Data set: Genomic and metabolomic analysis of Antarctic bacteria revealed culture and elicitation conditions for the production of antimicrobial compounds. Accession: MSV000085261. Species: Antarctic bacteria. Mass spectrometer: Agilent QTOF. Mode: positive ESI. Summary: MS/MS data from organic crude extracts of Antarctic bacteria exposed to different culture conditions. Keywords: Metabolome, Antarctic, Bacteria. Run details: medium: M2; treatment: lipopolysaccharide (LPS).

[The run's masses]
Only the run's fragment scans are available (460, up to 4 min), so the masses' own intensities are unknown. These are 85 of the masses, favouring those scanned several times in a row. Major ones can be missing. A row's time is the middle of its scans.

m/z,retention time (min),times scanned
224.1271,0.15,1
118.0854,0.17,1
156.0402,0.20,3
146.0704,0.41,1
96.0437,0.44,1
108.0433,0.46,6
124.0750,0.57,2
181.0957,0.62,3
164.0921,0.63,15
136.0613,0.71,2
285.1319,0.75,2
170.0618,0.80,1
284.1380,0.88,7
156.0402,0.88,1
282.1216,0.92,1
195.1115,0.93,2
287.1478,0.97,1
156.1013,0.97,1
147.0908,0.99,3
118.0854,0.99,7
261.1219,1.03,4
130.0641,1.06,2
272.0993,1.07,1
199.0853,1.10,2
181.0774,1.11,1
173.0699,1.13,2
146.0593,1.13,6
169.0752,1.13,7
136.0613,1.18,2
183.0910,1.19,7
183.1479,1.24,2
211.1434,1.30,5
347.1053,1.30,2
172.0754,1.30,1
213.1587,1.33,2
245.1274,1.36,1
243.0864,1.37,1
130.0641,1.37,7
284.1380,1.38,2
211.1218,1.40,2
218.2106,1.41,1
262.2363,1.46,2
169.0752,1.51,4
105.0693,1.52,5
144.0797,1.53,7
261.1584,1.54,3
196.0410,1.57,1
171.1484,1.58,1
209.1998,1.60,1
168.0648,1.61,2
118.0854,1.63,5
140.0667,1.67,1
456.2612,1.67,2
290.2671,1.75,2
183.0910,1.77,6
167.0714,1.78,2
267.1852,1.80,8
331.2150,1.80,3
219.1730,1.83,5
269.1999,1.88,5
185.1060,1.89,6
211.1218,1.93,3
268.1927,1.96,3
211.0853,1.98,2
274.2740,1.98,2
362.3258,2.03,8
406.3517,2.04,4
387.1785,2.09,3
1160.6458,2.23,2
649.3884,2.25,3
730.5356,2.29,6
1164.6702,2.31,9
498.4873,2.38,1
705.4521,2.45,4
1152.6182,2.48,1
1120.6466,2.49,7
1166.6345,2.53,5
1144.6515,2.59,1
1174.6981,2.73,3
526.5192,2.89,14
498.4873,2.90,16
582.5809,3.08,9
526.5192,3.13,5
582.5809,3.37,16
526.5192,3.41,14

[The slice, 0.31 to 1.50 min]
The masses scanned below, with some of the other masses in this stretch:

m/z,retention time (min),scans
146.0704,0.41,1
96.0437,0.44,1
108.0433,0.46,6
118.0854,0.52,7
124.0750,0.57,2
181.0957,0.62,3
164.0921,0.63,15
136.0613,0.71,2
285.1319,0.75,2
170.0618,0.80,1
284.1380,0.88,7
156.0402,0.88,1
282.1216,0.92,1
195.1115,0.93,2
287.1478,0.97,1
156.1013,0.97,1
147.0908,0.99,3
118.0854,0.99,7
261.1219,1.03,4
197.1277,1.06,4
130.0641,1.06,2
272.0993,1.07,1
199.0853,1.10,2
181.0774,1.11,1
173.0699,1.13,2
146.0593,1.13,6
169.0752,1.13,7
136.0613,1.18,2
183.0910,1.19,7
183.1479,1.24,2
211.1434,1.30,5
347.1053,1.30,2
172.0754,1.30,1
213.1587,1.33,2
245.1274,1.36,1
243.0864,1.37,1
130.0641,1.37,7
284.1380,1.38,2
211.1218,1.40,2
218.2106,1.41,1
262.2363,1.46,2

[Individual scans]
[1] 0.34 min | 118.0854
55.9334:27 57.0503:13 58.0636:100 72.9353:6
Composition C5H12NO2+; not identified further.

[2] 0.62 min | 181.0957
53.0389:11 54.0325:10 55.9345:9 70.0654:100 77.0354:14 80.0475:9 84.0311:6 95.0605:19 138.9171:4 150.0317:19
Composition C9H13N2O2+; not identified further. A better scan would help confirm this.

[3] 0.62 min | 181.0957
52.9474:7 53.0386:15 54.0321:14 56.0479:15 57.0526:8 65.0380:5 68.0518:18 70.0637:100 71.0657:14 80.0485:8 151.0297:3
Composition C9H13N2O2+; not identified further.

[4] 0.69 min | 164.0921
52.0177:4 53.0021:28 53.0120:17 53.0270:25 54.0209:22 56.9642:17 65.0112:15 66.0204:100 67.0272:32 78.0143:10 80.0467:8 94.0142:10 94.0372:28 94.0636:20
C7H10N5+; most likely C7H9N5 as [M+H]+. No structure assigned.
Chance of each structure: 6-dimethylaminopurine, CN(C)c1ncnc2nc[nH]c12 as [M+H]+ (0.39); 3,9-dimethyladenine, Cn1cnc2c(N)nc[n+](C)c21 as [M]+ (0.08); 3-ethyl-[1,2,4]triazolo[4,3-b]pyridazin-8-amine, CCc1nnc2c(N)ccnn12 as [M+H]+ (0.07); none of these (0.46)

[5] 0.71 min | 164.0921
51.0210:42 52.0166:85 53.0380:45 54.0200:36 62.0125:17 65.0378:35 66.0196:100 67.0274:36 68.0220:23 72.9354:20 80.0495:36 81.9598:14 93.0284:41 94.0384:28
C7H10N5+; most likely C7H9N5 as [M+H]+. No structure assigned.
Chance of each structure: 6-dimethylaminopurine, CN(C)c1ncnc2nc[nH]c12 as [M+H]+ (0.39); 3,9-dimethyladenine, Cn1cnc2c(N)nc[n+](C)c21 as [M]+ (0.05); 3-ethyl-[1,2,4]triazolo[4,3-b]pyridazin-8-amine, CCc1nnc2c(N)ccnn12 as [M+H]+ (0.04); none of these (0.52)

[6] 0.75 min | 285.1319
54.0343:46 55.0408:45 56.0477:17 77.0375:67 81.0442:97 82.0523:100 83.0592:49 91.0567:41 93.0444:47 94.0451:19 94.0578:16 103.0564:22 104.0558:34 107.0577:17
Mass differences fit C8H13NO5 to 82.0523. By mass alone: 56.0477 C3H6N+, 54.0343 C3H4N+. No formula scored well. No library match.

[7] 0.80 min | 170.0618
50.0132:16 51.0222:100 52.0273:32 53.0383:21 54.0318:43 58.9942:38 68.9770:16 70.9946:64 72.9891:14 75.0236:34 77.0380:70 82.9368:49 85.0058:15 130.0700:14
Composition C8H12NOS+; not identified further. A better scan would help confirm this.

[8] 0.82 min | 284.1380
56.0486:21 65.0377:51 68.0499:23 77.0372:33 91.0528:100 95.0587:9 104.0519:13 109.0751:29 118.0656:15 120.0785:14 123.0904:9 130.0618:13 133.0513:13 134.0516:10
C16H18N3O2+; most likely C16H17N3O2 as [M+H]+. No structure assigned.

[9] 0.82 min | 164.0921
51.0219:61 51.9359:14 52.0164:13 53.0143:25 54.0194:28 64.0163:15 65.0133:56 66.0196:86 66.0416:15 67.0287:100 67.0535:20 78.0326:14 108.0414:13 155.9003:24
Tentatively 6-dimethylaminopurine, CN(C)c1ncnc2nc[nH]c12 (C7H9N5, [M+H]+).
Chance of each structure for C7H9N5 [M+H]+: 6-dimethylaminopurine, CN(C)c1ncnc2nc[nH]c12 (0.53); none of these (0.47)

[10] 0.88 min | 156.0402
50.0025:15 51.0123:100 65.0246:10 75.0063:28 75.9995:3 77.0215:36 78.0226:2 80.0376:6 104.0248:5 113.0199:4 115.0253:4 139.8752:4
By mass alone: 77.0215 C2H5O3+, 75.0063 C2H3O3+. No formula scored well. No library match.

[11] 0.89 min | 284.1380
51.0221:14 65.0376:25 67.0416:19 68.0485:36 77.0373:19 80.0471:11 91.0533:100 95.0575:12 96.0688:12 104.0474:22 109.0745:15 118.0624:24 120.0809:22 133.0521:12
Composition C16H18N3O2+; not identified further.

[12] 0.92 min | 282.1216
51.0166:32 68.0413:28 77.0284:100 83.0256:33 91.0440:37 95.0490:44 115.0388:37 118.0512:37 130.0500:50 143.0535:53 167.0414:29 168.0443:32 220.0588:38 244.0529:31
Best ion formula, uncertain: C16H16N3O2+. A better scan would help confirm this. Some main peaks are unassigned, so the spectrum may be mixed.

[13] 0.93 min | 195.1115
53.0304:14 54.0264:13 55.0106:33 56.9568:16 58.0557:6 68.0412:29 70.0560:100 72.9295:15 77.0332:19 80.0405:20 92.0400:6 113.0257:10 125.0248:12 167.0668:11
Best ion formula, uncertain: C10H15N2O2+. A better scan would help confirm this. Some main peaks are unassigned, so the spectrum may be mixed.

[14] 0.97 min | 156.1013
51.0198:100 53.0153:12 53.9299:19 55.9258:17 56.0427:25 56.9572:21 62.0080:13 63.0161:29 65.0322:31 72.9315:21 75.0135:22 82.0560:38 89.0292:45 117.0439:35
Best ion formula, uncertain: C8H14NO2+. Some main peaks are unassigned, so the spectrum may be mixed.

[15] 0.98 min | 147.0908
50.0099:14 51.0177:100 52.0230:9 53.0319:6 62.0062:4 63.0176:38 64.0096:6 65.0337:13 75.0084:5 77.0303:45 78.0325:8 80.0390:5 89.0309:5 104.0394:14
Best ion formula, uncertain: C9H11N2+. Some main peaks are unassigned, so the spectrum may be mixed.

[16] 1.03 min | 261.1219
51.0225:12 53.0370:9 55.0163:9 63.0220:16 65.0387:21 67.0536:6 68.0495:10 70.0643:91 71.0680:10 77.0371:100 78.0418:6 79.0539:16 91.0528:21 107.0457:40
cyclo(tyrosyl-prolyl), O=C1NC(Cc2ccc(O)cc2)C(=O)N2CCCC12 or a close isomer (C14H16N2O3, [M+H]+). Likely class: Carboxylic acids and derivatives.

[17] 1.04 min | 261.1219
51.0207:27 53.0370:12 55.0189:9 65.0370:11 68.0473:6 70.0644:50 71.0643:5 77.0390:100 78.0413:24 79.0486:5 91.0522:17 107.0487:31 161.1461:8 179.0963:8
cyclo(tyrosyl-prolyl), O=C1NC(Cc2ccc(O)cc2)C(=O)N2CCCC12 or a close isomer (C14H16N2O3, [M+H]+). Likely class: Carboxylic acids and derivatives.

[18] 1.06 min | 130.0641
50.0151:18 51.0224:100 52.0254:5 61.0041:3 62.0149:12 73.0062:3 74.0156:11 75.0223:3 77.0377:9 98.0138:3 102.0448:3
Level 2: Quinoline | C9H7N | [M+H]+ | c1ccc2ncccc2c1. Compound class: Organoheterocyclic compounds > Quinolines and derivatives.

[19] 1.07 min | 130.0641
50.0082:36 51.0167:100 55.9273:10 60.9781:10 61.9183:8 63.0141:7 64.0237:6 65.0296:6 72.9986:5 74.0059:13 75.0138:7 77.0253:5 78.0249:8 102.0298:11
Composition C9H8N+; not identified further. A better scan would help confirm this. Some main peaks are unassigned, so the spectrum may be mixed.

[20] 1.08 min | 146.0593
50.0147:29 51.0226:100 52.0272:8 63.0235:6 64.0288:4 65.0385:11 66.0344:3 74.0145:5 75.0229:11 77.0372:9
Composition C9H8NO+; not identified further.

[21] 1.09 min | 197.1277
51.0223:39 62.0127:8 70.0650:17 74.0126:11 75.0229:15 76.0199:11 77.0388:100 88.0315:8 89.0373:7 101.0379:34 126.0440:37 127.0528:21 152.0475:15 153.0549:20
C10H17N2O2+; most likely C10H16N2O2 as [M+H]+. No structure assigned.

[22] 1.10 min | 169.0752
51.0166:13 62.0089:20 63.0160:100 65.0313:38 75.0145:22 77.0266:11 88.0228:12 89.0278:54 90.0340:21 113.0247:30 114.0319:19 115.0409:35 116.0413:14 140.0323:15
Composition C11H9N2+; not identified further. A better scan would help confirm this. Some main peaks are unassigned, so the spectrum may be mixed.

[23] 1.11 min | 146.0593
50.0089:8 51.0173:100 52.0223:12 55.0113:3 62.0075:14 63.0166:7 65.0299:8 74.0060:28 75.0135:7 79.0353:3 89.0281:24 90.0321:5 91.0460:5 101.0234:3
Composition C9H8NO+; not identified further. Some main peaks are unassigned, so the spectrum may be mixed.

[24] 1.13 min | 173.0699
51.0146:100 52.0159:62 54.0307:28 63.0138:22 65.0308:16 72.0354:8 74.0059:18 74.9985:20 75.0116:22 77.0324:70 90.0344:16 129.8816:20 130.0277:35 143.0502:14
Composition C10H9N2O+; not identified further. A better scan would help confirm this. Some main peaks are unassigned, so the spectrum may be mixed.

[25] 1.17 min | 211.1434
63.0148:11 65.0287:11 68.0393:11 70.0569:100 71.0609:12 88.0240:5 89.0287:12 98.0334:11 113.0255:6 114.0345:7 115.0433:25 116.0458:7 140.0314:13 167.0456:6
Best ion formula, uncertain: C11H19N2O2+. A better scan would help confirm this. Some main peaks are unassigned, so the spectrum may be mixed.

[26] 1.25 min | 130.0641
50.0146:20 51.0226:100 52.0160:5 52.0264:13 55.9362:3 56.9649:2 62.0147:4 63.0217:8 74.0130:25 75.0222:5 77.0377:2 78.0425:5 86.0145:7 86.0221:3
Tentative: Quinoline (C9H7N, [M+H]+), c1ccc2ncccc2c1, or a close isomer. (Organoheterocyclic compounds > Quinolines and derivatives)

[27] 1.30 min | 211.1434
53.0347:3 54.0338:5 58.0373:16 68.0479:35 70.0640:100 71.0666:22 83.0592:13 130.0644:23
C11H19N2O2+; most likely C11H18N2O2 as [M+H]+. No structure assigned. Likely class: Carboxylic acids and derivatives.
Chance of each structure for C11H18N2O2 [M+H]+: Cyclo(proline-leucine), CC(C)CC1NC(=O)C2CCCN2C1=O (0.49); none of these (0.51)

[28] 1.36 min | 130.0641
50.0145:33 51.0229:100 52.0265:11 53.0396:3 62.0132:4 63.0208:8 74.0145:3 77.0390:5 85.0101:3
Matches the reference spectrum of Quinoline. Formula C9H7N, ion [M+H]+, structure c1ccc2ncccc2c1. A positional isomer or stereoisomer could give the same spectrum. Compound class: Organoheterocyclic compounds > Quinolines and derivatives.

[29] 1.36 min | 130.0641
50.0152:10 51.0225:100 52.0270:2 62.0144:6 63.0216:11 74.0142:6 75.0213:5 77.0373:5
Quinoline, C9H7N, [M+H]+, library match (level 2). SMILES c1ccc2ncccc2c1 A positional isomer or stereoisomer could give the same spectrum. Compound class: Organoheterocyclic compounds / Quinolines and derivatives.

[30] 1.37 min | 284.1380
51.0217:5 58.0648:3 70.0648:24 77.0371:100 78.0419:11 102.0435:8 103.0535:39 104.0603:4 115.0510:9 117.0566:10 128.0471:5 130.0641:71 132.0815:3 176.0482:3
Tentative: cyclo(L-Trp-L-Pro) (C16H17N3O2, [M+H]+), O=C1NC(Cc2c[nH]c3ccccc23)C(=O)N2CCCC12, or a close isomer. Belongs to Carboxylic acids and derivatives.

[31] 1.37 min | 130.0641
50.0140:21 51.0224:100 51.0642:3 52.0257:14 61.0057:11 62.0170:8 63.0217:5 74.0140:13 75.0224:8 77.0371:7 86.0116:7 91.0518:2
[M+H]+ of Quinoline (C9H7N); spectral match. c1ccc2ncccc2c1 Isomers are not excluded. Belongs to Organoheterocyclic compounds > Quinolines and derivatives.

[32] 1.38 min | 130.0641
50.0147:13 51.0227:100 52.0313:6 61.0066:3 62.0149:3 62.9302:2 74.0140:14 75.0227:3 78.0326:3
Formula C9H7N, ion [M+H]+. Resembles Quinoline (c1ccc2ccccc2n1) but not peak for peak; possibly an isomer. Class: Quinolines and derivatives.

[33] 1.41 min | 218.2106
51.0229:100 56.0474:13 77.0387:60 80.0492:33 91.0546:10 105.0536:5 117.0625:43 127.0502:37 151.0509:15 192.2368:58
Best ion formula, uncertain: C12H28NO2+.

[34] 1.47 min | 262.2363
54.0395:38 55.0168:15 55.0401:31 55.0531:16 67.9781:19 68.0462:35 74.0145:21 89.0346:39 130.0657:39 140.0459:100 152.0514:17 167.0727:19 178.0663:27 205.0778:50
Composition C14H32NO3+; not identified further. A better scan would help confirm this. Some main peaks are unassigned, so the spectrum may be mixed.

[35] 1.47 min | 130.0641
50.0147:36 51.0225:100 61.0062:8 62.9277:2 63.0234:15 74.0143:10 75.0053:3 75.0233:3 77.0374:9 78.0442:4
Quinoline, C9H7N, [M+H]+, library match (level 2). SMILES c1ccc2ncccc2c1. Compound class: Organoheterocyclic compounds > Quinolines and derivatives.

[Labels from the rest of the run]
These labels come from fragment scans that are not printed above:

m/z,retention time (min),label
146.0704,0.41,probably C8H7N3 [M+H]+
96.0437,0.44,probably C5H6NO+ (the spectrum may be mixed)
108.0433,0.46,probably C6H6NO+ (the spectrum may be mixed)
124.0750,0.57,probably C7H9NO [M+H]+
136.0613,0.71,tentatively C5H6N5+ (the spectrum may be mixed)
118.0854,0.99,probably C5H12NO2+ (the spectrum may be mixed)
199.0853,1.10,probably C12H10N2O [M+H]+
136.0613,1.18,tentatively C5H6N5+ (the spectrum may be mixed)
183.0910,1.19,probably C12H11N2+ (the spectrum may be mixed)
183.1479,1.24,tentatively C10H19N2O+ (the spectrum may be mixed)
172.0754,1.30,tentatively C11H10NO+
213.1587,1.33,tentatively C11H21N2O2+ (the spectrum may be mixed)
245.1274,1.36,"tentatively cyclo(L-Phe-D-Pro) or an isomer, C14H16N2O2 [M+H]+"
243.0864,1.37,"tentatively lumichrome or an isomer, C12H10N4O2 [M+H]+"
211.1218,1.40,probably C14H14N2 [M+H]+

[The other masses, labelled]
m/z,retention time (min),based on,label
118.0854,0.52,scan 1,C5H12NO2+
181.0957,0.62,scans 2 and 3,probably C9H13N2O2+
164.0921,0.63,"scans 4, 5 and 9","tentatively 6-dimethylaminopurine, C7H9N5 [M+H]+"
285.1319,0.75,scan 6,unknown
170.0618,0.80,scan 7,probably C8H12NOS+
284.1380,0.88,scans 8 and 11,probably C16H17N3O2 [M+H]+
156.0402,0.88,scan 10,unknown
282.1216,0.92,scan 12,tentatively C16H16N3O2+ (the spectrum may be mixed)
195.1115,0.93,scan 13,tentatively C10H15N2O2+ (the spectrum may be mixed)
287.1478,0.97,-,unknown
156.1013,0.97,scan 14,tentatively C8H14NO2+ (the spectrum may be mixed)
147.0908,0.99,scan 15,tentatively C9H11N2+ (the spectrum may be mixed)
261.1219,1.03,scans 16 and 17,"cyclo(tyrosyl-prolyl) or an isomer, C14H16N2O3 [M+H]+"
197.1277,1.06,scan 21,probably C10H16N2O2 [M+H]+
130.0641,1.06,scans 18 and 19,"putatively Quinoline, C9H7N [M+H]+"
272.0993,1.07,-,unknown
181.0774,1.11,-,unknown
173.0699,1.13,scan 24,probably C10H9N2O+ (the spectrum may be mixed)
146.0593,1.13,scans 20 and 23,C9H8NO+
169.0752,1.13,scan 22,probably C11H9N2+ (the spectrum may be mixed)
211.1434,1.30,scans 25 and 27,probably C11H18N2O2 [M+H]+
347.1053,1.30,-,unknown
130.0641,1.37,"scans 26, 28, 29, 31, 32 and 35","putatively Quinoline, C9H7N [M+H]+"
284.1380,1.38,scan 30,"tentatively cyclo(L-Trp-L-Pro) or an isomer, C16H17N3O2 [M+H]+"
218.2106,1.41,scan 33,tentatively C12H28NO2+
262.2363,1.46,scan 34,probably C14H32NO3+ (the spectrum may be mixed)